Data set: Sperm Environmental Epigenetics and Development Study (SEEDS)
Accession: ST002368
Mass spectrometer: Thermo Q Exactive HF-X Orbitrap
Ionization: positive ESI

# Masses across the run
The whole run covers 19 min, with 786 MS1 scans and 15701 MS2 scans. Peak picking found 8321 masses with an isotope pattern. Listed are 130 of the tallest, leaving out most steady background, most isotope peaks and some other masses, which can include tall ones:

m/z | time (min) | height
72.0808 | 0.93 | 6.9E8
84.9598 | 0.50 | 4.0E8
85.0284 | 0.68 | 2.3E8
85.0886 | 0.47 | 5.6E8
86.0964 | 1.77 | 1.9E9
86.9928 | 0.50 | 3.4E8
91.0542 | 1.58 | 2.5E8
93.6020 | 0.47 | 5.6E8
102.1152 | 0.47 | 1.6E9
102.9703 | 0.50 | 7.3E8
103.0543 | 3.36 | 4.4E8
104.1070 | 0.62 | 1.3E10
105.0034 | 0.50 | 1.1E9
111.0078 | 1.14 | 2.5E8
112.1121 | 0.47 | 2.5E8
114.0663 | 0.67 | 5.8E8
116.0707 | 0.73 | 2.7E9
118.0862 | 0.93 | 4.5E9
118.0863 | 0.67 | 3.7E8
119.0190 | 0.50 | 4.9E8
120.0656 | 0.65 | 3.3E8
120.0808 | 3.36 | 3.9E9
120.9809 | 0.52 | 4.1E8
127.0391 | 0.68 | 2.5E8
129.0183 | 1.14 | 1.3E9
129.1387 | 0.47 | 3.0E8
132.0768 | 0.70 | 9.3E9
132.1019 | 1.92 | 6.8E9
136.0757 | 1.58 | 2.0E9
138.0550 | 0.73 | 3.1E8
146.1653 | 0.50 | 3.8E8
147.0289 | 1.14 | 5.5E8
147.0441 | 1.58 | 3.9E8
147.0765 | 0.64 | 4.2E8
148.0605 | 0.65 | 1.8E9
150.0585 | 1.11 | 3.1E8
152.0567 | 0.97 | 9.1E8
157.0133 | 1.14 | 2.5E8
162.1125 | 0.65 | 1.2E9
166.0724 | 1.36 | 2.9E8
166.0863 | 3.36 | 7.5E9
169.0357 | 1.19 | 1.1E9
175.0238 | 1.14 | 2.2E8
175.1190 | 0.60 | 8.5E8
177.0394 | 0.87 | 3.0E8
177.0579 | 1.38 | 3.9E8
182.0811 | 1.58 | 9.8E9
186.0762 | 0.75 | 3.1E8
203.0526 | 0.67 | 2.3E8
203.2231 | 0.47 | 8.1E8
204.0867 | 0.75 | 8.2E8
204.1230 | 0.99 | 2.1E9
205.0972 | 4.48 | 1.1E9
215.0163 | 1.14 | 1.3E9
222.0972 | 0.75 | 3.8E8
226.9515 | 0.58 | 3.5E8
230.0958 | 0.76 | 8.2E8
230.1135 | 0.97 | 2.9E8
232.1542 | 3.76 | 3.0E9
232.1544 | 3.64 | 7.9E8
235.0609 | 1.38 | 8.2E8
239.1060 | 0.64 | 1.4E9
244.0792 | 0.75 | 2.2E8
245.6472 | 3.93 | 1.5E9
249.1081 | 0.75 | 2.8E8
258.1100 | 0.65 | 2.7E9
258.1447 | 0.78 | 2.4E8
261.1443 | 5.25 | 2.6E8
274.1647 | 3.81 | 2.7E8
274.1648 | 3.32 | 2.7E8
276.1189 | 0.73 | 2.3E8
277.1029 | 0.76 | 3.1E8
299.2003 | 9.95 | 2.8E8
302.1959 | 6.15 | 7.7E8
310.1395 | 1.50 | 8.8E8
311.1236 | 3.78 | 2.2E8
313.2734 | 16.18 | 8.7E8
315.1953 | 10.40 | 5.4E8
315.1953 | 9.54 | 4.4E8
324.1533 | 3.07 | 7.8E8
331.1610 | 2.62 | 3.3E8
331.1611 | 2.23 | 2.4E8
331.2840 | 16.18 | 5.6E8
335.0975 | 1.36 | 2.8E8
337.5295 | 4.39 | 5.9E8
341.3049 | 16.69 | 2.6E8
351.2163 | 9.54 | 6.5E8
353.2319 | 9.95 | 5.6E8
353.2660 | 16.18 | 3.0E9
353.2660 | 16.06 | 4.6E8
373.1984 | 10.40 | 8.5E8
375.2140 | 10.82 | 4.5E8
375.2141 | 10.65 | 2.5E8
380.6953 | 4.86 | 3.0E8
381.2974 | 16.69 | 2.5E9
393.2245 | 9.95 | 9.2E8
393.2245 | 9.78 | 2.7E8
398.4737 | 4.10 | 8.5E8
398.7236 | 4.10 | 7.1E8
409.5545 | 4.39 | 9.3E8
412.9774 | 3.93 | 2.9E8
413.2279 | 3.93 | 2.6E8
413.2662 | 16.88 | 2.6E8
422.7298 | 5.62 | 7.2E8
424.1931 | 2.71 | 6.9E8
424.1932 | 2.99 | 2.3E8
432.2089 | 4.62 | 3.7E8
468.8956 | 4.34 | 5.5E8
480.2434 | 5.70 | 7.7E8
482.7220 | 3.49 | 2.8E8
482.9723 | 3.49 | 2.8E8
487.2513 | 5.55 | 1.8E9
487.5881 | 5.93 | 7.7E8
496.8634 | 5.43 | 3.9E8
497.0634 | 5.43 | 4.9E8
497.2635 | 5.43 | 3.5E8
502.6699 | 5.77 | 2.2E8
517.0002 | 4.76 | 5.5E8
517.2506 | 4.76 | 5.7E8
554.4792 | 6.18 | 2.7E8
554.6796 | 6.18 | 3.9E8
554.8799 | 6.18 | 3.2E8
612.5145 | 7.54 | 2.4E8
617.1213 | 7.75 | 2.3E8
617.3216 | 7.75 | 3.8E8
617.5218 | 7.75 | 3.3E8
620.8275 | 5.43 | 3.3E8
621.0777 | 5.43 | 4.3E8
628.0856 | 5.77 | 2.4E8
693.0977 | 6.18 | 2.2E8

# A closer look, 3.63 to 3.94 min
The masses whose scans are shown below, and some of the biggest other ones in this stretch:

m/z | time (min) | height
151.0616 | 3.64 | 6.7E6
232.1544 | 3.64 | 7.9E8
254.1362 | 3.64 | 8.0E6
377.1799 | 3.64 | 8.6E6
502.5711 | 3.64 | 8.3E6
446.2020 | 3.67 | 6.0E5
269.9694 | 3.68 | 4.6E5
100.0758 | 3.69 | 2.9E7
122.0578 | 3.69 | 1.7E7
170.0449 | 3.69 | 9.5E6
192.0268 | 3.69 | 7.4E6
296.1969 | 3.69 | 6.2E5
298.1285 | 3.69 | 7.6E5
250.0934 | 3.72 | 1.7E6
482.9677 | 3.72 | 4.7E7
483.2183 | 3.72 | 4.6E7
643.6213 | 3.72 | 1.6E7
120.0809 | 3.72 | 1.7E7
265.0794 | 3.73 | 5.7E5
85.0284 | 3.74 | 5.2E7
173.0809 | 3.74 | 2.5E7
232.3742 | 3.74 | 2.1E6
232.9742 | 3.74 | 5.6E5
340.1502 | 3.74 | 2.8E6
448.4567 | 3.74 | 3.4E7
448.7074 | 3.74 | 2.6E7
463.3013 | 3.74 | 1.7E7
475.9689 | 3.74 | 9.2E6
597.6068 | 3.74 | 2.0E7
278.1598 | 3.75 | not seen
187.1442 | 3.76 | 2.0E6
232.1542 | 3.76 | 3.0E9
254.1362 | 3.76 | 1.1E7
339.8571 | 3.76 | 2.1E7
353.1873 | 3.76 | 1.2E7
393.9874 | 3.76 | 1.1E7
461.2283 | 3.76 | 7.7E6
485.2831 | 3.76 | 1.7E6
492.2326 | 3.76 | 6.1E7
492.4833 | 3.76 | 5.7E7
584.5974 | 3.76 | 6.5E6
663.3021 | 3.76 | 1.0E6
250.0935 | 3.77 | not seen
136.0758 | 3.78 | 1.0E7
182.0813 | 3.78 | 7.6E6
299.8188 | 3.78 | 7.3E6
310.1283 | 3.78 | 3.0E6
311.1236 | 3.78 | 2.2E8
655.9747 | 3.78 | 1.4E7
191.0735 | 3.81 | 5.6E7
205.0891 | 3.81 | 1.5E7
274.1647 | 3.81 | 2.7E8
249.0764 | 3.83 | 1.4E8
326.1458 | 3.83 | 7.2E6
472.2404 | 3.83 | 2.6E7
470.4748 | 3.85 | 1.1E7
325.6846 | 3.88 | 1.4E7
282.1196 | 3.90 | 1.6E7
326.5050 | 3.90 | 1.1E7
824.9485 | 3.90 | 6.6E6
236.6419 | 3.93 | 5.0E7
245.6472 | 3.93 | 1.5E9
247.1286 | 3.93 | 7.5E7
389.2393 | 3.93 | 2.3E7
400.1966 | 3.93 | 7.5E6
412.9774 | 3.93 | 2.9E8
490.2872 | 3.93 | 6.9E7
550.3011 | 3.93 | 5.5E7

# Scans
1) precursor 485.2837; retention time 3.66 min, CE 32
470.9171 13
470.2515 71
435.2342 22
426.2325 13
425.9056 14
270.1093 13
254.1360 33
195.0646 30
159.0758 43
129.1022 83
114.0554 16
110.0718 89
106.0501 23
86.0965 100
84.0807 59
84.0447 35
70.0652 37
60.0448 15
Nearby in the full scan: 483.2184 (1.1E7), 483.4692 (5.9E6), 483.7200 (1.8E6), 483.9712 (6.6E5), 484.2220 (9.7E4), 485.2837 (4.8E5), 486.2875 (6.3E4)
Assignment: The ion is C22H42N2NaO8+. A better scan would help confirm this.
Peak formulas, by exact mass:
  60.0448 C2H6NO+
  70.0652 C4H8N+
  84.0447 C4H6NO+
  84.0807 C5H10N+
  86.0965 C5H12N+
  106.0501 C3H8NO3+
  114.0554 C5H8NO2+
  129.1022 C6H13N2O+
  159.0758 C6H11N2O3+
  195.0646 C10H11O4+
  254.1360 C11H21NNaO4+

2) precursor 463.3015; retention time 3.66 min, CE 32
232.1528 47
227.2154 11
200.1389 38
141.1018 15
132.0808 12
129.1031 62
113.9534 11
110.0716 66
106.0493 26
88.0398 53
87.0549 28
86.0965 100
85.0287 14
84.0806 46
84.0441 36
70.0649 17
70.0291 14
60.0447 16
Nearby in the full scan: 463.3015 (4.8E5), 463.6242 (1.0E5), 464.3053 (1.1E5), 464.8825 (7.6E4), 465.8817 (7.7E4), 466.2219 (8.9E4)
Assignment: Ion formula probably C22H43N2O8+. Another ion of the same compound would help confirm this.
Peak formulas, by exact mass:
  60.0447 C2H6NO+
  70.0291 C3H4NO+
  70.0649 C4H8N+
  84.0441 C4H6NO+
  84.0806 C5H10N+
  85.0287 C4H5O2+
  86.0965 C5H12N+
  87.0549 C3H7N2O+
  88.0398 C3H6NO2+
  106.0493 C3H8NO3+
  129.1031 C6H13N2O+
  132.0808 C9H10N+
  141.1018 C7H13N2O+

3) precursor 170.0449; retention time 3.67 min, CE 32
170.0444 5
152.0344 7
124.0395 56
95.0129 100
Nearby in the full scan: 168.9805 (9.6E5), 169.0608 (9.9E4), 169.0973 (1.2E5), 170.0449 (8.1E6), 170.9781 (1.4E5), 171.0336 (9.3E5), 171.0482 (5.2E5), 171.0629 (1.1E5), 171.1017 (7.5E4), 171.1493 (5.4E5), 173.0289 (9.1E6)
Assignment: [M+H]+ of C7H7NO4: N-(2-furoyl)glycine, O=C(O)CNC(=O)c1ccco1. Class: Carboxylic acids and derivatives.
Peak formulas, by exact mass:
  95.0129 C5H3O2+ (piece *C(=O)c1ccco1)
  124.0395 C6H6NO2+ (loss of CH2O2)
  152.0344 C7H6NO3+ (loss of H2O)
  170.0444 C7H8NO4+ precursor
Chance of each structure for C7H7NO4 [M+H]+:
  N-(2-furoyl)glycine, O=C(O)CNC(=O)c1ccco1 (96%)
  other (4%)

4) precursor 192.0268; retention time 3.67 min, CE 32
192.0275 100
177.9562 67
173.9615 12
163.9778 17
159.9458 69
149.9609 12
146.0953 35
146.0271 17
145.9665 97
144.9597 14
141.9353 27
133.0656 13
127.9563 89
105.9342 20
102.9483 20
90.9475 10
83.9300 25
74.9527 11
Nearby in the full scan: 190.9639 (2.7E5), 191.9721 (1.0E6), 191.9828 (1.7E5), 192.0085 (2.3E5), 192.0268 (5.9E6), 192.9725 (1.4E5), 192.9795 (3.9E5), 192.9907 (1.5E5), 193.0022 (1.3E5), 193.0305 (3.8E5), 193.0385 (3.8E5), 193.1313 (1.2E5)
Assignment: Comes out with scan 3, and together they fit one molecule, C7H7NO4, as [M+H]+ there and [M+Na]+ here. The ion is then C7H7NNaO4+.

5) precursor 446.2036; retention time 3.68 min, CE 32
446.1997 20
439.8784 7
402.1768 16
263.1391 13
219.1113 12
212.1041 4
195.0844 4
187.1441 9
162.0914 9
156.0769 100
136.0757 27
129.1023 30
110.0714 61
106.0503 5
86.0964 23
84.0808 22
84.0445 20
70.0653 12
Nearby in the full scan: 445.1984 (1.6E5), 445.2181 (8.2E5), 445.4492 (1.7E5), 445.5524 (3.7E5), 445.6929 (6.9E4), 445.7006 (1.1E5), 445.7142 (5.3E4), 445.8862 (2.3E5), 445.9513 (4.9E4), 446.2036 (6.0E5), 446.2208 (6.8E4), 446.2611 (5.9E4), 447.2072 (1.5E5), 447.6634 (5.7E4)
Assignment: Ion formula probably C21H28N5O6+. The spectrum may be mixed.
Peak formulas, by exact mass:
  70.0653 C4H8N+
  84.0445 C4H6NO+
  84.0808 C5H10N+
  86.0964 C5H12N+
  106.0503 C3H8NO3+
  110.0714 C5H8N3+
  129.1023 C6H13N2O+
  136.0757 C8H10NO+
  156.0769 C6H10N3O2+
  162.0914 C10H12NO+
  187.1441 C9H19N2O2+
  263.1391 C14H19N2O3+
  402.1768 C19H24N5O5+ (loss of C2H4O)
  446.1997 C21H28N5O6+ precursor

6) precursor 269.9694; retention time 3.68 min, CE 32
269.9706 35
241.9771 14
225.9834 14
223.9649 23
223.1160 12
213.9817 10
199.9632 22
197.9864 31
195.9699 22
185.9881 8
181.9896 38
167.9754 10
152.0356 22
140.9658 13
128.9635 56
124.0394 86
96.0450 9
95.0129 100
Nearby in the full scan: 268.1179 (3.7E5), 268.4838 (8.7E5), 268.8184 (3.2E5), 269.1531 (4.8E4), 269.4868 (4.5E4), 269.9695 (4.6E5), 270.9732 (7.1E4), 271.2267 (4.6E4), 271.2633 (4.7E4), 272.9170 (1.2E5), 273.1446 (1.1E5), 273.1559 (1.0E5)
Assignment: Mass differences fit CH2O2 to 223.9649, C2H2O3 to 195.9699. By mass alone: 95.0129 C5H3O2+.

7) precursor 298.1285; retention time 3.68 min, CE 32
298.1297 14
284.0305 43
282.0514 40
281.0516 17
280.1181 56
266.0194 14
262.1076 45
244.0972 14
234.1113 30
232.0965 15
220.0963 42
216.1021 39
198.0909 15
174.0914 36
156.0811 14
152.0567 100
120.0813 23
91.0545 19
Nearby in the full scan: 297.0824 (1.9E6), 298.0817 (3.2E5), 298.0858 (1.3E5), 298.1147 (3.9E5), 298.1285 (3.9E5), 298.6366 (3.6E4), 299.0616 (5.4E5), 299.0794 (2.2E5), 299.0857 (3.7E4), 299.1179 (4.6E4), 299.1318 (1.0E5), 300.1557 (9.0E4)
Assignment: Ion C14H20NO6+, likely [M+H]+ of C14H19NO6; structure open. Class: Carboxylic acids and derivatives. The spectrum may be mixed.
Peak formulas, by exact mass:
  91.0545 C7H7+
  120.0813 C8H10N+
  156.0811 C11H10N+
  174.0914 C11H12NO+
  198.0909 C13H12NO+
  216.1021 C13H14NO2+
  220.0963 C12H14NO3+ (loss of C2H6O3)
  232.0965 C13H14NO3+
  244.0972 C14H14NO3+ (loss of 3 H2O)
  262.1076 C14H16NO4+ (loss of 2 H2O)
  280.1181 C14H18NO5+ (loss of H2O)
  298.1297 C14H20NO6+ precursor
Chance of each structure for C14H19NO6 [M+H]+:
  O=C(O)C(Cc1ccccc1)NCC(=O)C(O)C(O)CO (9%)
  O=CC(NC(Cc1ccccc1)C(=O)O)C(O)C(O)CO (in silico) (7%)
  other (84%)

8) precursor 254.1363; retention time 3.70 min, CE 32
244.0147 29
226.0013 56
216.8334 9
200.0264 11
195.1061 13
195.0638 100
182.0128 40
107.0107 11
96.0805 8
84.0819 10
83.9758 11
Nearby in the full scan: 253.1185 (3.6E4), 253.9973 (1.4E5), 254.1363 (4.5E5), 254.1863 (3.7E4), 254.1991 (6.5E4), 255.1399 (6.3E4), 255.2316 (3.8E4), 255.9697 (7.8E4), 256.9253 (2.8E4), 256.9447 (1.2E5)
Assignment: Ion formula probably C11H21NNaO4+. Some main peaks are unassigned, so the spectrum may be mixed.

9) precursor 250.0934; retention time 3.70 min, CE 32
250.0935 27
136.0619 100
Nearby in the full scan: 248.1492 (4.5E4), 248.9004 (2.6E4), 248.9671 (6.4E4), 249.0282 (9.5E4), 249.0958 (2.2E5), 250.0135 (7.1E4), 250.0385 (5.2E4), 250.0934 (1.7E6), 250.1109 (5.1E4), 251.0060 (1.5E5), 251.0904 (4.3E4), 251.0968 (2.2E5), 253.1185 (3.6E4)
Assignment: Ion formula probably C10H12N5O3+. A better scan would help confirm this.
Peak formulas, by exact mass:
  136.0619 C5H6N5+
  250.0935 C10H12N5O3+ precursor
Chance of each structure for C10H11N5O3 [M+H]+:
  Nc1ncnc2c1ncn2C1OC(CO)C2OC21 (6%)
  2-(6-aminopurin-9-yl)-5-methylideneoxolane-3,4-diol, C=C1OC(n2cnc3c(N)ncnc32)C(O)C1O (4%)
  3-(6-aminopurin-9-yl)-2-oxabicyclo[3.1.0]hexane-4,6-diol, Nc1ncnc2c1ncn2C1OC2C(O)C2C1O (3%)
  other (87%)

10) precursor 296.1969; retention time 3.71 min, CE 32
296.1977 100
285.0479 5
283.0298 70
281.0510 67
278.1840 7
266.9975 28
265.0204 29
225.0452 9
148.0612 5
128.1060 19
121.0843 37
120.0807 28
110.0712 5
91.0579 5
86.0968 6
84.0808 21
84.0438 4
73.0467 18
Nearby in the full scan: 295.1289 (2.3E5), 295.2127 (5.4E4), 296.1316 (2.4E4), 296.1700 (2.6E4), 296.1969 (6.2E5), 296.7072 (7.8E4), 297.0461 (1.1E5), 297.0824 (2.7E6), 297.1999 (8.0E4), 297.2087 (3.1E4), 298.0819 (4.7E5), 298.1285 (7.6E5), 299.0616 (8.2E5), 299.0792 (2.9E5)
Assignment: By mass alone: 120.0807 C8H10N+, 110.0712 C5H8N3+, 86.0968 C5H12N+, 84.0808 C5H10N+.

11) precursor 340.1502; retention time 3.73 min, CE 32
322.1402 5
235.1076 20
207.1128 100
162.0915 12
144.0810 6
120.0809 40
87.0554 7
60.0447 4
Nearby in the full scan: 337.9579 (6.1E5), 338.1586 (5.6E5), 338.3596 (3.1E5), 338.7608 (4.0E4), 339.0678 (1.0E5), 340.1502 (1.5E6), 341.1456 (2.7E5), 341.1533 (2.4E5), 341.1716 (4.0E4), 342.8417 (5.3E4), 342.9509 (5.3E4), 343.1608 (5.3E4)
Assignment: Tentatively Ser-Phe-Ser, NC(CO)C(=O)NC(Cc1ccccc1)C(=O)NC(CO)C(=O)O or a related isomer (C15H21N3O6, [M+H]+). Class: Polypeptides.
Peak formulas, by exact mass:
  60.0447 C2H6NO+
  87.0554 C3H7N2O+
  120.0809 C8H10N+
  144.0810 C10H10N+
  162.0915 C10H12NO+
  207.1128 C11H15N2O2+
  235.1076 C12H15N2O3+
  322.1402 C15H20N3O5+ (loss of H2O)

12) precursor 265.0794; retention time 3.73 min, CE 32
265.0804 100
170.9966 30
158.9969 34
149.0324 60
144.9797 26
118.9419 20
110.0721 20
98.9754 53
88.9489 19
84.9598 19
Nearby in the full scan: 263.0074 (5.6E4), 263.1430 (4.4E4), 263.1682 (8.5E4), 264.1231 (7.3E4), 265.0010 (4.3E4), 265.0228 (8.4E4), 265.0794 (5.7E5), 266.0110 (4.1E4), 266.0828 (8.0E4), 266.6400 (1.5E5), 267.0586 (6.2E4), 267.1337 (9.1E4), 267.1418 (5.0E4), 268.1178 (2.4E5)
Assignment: Ion formula probably C10H14N2NaO5+. A better scan would help confirm this.

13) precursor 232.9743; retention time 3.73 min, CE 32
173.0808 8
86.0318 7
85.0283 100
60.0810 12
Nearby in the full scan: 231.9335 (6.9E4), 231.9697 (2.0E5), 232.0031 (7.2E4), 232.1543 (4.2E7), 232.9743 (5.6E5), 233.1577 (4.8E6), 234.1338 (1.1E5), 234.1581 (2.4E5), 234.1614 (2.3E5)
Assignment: Unassigned. The spectrum may be mixed.

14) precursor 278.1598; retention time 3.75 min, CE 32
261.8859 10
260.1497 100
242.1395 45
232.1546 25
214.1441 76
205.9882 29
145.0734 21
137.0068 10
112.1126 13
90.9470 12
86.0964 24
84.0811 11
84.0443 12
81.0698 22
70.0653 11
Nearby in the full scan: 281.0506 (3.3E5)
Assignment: Ion C12H24NO6+, likely [M+H]+ of C12H23NO6; structure open.
Peak formulas, by exact mass:
  70.0653 C4H8N+
  81.0698 C6H9+
  84.0443 C4H6NO+
  84.0811 C5H10N+
  86.0964 C5H12N+
  112.1126 C7H14N+
  214.1441 C11H20NO3+ (loss of CH2O2 + H2O)
  232.1546 C11H22NO4+ (loss of CH2O2)
  242.1395 C12H20NO4+ (loss of 2 H2O)
  260.1497 C12H22NO5+ (loss of H2O)

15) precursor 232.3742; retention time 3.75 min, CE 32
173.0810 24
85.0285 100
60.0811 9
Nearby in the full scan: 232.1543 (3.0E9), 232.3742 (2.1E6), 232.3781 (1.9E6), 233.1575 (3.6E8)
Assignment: No confident match or formula. The spectrum may be mixed.

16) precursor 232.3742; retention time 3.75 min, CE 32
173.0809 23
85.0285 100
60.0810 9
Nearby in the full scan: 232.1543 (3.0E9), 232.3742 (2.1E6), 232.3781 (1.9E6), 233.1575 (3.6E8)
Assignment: Not annotated. The spectrum may be mixed.

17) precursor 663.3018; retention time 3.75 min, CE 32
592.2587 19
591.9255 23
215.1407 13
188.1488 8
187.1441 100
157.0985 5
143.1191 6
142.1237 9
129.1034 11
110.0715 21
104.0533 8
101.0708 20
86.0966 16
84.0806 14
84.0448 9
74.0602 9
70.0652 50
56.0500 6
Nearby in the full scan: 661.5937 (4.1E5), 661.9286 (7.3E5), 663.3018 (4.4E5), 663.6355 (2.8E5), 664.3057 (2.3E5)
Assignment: By mass alone: 110.0715 C5H8N3+, 101.0708 C4H9N2O+, 86.0966 C5H12N+, 84.0806 C5H10N+, 84.0448 C4H6NO+, 74.0602 C3H8NO+, 70.0652 C4H8N+, 56.0500 C3H6N+.

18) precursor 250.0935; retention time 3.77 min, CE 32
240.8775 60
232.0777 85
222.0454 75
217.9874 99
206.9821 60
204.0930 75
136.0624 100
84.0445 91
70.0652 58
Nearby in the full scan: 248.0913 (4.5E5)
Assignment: Ion formula probably C10H12N5O3+.

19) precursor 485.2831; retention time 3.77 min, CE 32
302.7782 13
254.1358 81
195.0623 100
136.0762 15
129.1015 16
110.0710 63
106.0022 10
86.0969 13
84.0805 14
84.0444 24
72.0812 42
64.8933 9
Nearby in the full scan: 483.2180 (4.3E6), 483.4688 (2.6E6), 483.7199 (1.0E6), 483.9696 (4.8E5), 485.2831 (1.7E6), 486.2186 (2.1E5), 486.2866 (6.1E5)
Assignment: Appears at about the same time as scan 8, and together they fit one molecule, C11H21NO4, as [M+Na]+ there and [2M+Na]+ here. That would make the ion C22H42N2NaO8+.
Peak formulas, by exact mass:
  72.0812 C4H10N+
  84.0444 C4H6NO+
  84.0805 C5H10N+
  86.0969 C5H12N+
  129.1015 C6H13N2O+
  136.0762 C8H10NO+
  195.0623 C8H12NaO4+
  254.1358 C11H21NNaO4+

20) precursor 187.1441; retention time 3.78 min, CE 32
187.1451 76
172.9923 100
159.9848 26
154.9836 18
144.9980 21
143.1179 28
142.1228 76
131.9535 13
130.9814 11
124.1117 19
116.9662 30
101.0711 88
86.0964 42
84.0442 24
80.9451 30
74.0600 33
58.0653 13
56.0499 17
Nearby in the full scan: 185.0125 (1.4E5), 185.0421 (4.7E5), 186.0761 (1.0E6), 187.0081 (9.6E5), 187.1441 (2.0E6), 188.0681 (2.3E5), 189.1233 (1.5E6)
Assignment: The ion is C9H19N2O2+.
Peak formulas, by exact mass:
  56.0499 C3H6N+
  58.0653 C3H8N+
  74.0600 C3H8NO+
  84.0442 C4H6NO+
  86.0964 C5H12N+
  101.0711 C4H9N2O+ (loss of C5H10O)
  124.1117 C8H14N+ (loss of CH5NO2)
  142.1228 C8H16NO+ (loss of CH3NO)
  143.1179 C7H15N2O+ (loss of C2H4O)
  187.1451 C9H19N2O2+ precursor

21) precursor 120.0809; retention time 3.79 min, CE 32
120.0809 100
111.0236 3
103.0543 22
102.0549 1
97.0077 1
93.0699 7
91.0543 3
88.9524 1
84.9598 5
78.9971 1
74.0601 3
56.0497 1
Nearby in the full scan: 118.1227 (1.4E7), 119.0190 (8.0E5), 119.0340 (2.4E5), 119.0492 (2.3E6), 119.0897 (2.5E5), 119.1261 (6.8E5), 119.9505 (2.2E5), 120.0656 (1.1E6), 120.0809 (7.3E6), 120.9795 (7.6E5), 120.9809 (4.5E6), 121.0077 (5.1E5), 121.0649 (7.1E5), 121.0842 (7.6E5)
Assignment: The ion is C8H10N+. Class: Organonitrogen compounds. May be an in-source fragment.
Peak formulas, by exact mass:
  56.0497 C3H6N+ (loss of C5H4)
  91.0543 C7H7+ (loss of CH3N)
  93.0699 C7H9+ (loss of HCN)
  103.0543 C8H7+ (loss of NH3)
  120.0809 C8H10N+ precursor

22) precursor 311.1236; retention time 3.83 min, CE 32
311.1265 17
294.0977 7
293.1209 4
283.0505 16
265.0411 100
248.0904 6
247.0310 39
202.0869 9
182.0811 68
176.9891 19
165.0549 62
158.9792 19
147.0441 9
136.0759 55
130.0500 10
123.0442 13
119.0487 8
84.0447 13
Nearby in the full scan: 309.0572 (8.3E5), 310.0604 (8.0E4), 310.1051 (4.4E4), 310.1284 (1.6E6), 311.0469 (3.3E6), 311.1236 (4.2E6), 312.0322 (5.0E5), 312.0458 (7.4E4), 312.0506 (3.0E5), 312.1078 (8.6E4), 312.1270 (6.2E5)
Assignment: Tentatively Glutamyltyrosine, NC(CCC(=O)NC(Cc1ccc(O)cc1)C(=O)O)C(=O)O (C14H18N2O6, [M+H]+). Class: Carboxylic acids and derivatives.
Peak formulas, by exact mass:
  84.0447 C4H6NO+
  119.0487 C8H7O+
  123.0442 C7H7O2+
  130.0500 C5H8NO3+
  136.0759 C8H10NO+
  147.0441 C9H7O2+
  158.9792 C4HNO6+•
  165.0549 C9H9O3+
  182.0811 C9H12NO3+
  202.0869 C12H12NO2+
  294.0977 C14H16NO6+ (loss of NH3)
  311.1265 C14H19N2O6+ precursor
Chance of each structure for C14H18N2O6 [M+H]+:
  Glutamyltyrosine, NC(CCC(=O)NC(Cc1ccc(O)cc1)C(=O)O)C(=O)O (52%)
  other (48%)

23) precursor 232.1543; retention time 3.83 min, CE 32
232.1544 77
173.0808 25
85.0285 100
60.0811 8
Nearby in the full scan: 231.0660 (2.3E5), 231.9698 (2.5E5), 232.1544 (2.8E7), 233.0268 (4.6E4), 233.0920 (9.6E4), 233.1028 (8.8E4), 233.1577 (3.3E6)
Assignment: Elutes with scan 8, and together they fit one molecule, C11H21NO4, as [M+Na]+ there and [M+H]+ here. Going by this scan only: [M]+ of CAR 4:0, C11H22NO4; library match, given at the level the spectrum supports. Compound class: acylcarnitine.
Peak formulas, by exact mass:
  60.0811 C3H10N+
  85.0285 C4H5O2+
  173.0808 C8H13O4+ (loss of C3H9N)
  232.1544 C11H22NO4+ precursor

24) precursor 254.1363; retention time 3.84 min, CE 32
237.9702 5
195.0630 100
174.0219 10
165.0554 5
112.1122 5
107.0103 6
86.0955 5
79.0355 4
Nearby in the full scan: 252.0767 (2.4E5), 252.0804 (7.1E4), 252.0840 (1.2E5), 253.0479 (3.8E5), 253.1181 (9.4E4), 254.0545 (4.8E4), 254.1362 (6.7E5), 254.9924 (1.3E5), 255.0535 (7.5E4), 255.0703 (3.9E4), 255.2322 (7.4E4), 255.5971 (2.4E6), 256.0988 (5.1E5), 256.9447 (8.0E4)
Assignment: Tentatively the lipid CAR 4:0 (C11H21NO4, [M+Na]+).
Peak formulas, by exact mass:
  107.0103 C4H4NaO2+
  112.1122 C7H14N+
  195.0630 C8H12NaO4+ (loss of C3H9N)

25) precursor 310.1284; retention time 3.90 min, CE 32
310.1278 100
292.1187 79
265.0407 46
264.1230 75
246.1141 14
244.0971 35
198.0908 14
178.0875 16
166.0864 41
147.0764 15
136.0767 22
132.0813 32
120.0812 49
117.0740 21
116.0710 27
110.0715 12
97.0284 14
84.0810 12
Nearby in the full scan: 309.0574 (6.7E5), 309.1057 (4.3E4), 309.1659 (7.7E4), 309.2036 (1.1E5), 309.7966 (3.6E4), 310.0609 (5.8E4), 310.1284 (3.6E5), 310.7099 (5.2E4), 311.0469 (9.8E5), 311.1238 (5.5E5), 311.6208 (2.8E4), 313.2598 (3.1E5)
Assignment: The ion is C15H20NO6+. Class: Carboxylic acids and derivatives.
Peak formulas, by exact mass:
  84.0810 C5H10N+
  97.0284 C5H5O2+
  116.0710 C5H10NO2+
  120.0812 C8H10N+
  132.0813 C9H10N+
  136.0767 C8H10NO+
  166.0864 C9H12NO2+
  198.0908 C13H12NO+
  244.0971 C14H14NO3+
  264.1230 C14H18NO4+ (loss of CH2O2)
  292.1187 C15H18NO5+ (loss of H2O)
  310.1278 C15H20NO6+ precursor

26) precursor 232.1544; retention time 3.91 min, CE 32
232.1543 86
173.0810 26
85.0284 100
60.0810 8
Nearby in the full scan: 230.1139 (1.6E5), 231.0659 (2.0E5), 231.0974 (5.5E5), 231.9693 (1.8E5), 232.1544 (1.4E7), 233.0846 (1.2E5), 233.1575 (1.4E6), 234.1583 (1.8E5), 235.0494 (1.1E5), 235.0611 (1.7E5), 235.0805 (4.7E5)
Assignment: Comes out with scan 24, and the two masses fit one molecule, C11H21NO4, as [M+Na]+ there and [M+H]+ here. Without that clue: [M]+ of CAR 4:0, C11H22NO4; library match, given at the level the spectrum supports. Branching and the place of the chain on the backbone are not determined. Compound class: acylcarnitine.
Peak formulas, by exact mass:
  60.0810 C3H10N+
  85.0284 C4H5O2+
  173.0810 C8H13O4+ (loss of C3H9N)
  232.1543 C11H22NO4+ precursor

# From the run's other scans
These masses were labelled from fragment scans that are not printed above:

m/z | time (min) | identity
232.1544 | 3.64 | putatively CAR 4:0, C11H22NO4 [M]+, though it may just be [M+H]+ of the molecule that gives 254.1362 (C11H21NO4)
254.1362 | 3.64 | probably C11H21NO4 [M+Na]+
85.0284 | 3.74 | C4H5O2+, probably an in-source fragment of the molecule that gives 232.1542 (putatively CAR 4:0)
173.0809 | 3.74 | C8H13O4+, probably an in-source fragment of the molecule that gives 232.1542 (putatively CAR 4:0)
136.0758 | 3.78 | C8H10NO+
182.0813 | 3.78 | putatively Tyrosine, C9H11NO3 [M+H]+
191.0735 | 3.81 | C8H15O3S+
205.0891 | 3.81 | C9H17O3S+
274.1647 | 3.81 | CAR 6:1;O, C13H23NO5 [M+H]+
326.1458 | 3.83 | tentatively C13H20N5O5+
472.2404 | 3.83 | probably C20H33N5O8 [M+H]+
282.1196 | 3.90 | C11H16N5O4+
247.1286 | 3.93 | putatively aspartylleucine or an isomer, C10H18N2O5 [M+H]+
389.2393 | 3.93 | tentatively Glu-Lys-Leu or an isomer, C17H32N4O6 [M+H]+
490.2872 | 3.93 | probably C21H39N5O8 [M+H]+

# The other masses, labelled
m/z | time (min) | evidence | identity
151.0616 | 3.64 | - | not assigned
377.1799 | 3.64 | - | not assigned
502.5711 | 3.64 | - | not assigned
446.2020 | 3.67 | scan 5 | tentatively C21H28N5O6+ (the spectrum may be mixed)
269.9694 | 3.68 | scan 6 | not assigned
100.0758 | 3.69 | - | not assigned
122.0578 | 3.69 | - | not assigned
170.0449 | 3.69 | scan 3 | N-(2-furoyl)glycine, C7H7NO4 [M+H]+
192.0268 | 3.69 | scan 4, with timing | probably [M+Na]+ of the molecule that gives 170.0449 (N-(2-furoyl)glycine)
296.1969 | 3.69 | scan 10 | not assigned
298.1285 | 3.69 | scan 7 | probably C14H19NO6 [M+H]+ (the spectrum may be mixed)
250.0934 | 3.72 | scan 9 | tentatively C10H12N5O3+
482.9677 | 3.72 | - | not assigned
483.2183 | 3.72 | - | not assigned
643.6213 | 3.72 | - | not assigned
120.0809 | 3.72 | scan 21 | C8H10N+
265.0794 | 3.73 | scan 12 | tentatively C10H14N2NaO5+
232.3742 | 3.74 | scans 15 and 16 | not assigned
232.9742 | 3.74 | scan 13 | not assigned
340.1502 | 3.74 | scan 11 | tentatively Ser-Phe-Ser or an isomer, C15H21N3O6 [M+H]+
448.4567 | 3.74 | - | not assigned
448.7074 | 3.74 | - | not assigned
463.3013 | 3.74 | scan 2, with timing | probably [2M+H]+ of the molecule that gives 254.1362 (tentatively CAR 4:0)
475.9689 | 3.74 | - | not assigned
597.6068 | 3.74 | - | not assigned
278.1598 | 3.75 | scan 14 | probably C12H23NO6 [M+H]+ (not in the survey scan, so doubtful)
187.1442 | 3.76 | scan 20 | C9H19N2O2+
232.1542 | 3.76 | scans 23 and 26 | putatively CAR 4:0, C11H22NO4 [M]+
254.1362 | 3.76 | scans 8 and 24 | tentatively CAR 4:0, C11H21NO4 [M+Na]+
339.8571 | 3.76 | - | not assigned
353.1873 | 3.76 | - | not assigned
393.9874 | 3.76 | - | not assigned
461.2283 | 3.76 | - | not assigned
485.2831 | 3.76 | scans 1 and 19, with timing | probably [2M+Na]+ of the molecule that gives 254.1362 (tentatively CAR 4:0)
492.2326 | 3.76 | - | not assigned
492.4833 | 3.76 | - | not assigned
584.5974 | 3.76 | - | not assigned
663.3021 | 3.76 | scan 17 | not assigned
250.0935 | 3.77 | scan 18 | tentatively C10H12N5O3+ (not in the survey scan, so doubtful)
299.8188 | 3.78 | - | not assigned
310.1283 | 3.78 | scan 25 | C15H20NO6+
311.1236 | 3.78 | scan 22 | tentatively Glutamyltyrosine, C14H18N2O6 [M+H]+
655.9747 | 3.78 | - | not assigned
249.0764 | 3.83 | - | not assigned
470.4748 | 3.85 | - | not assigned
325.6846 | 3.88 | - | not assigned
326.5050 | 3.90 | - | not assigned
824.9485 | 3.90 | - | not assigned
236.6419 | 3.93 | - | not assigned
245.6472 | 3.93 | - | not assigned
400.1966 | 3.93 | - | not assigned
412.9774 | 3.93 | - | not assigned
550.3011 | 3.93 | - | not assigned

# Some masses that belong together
- At 3.69 min, 2 masses probably come from one molecule, N-(2-furoyl)glycine (C7H7NO4): 170.0449 [M+H]+ and 192.0268 [M+Na]+.
- At 3.76 min, 3 masses probably come from one molecule, putatively CAR 4:0 (C11H22NO4): 232.1542 [M]+, 85.0284 fragment and 173.0809 fragment.
- At 3.76 min, 3 masses probably come from one molecule, tentatively CAR 4:0 (C11H21NO4): 254.1362 [M+Na]+, 463.3013 [2M+H]+ and 485.2831 [2M+Na]+.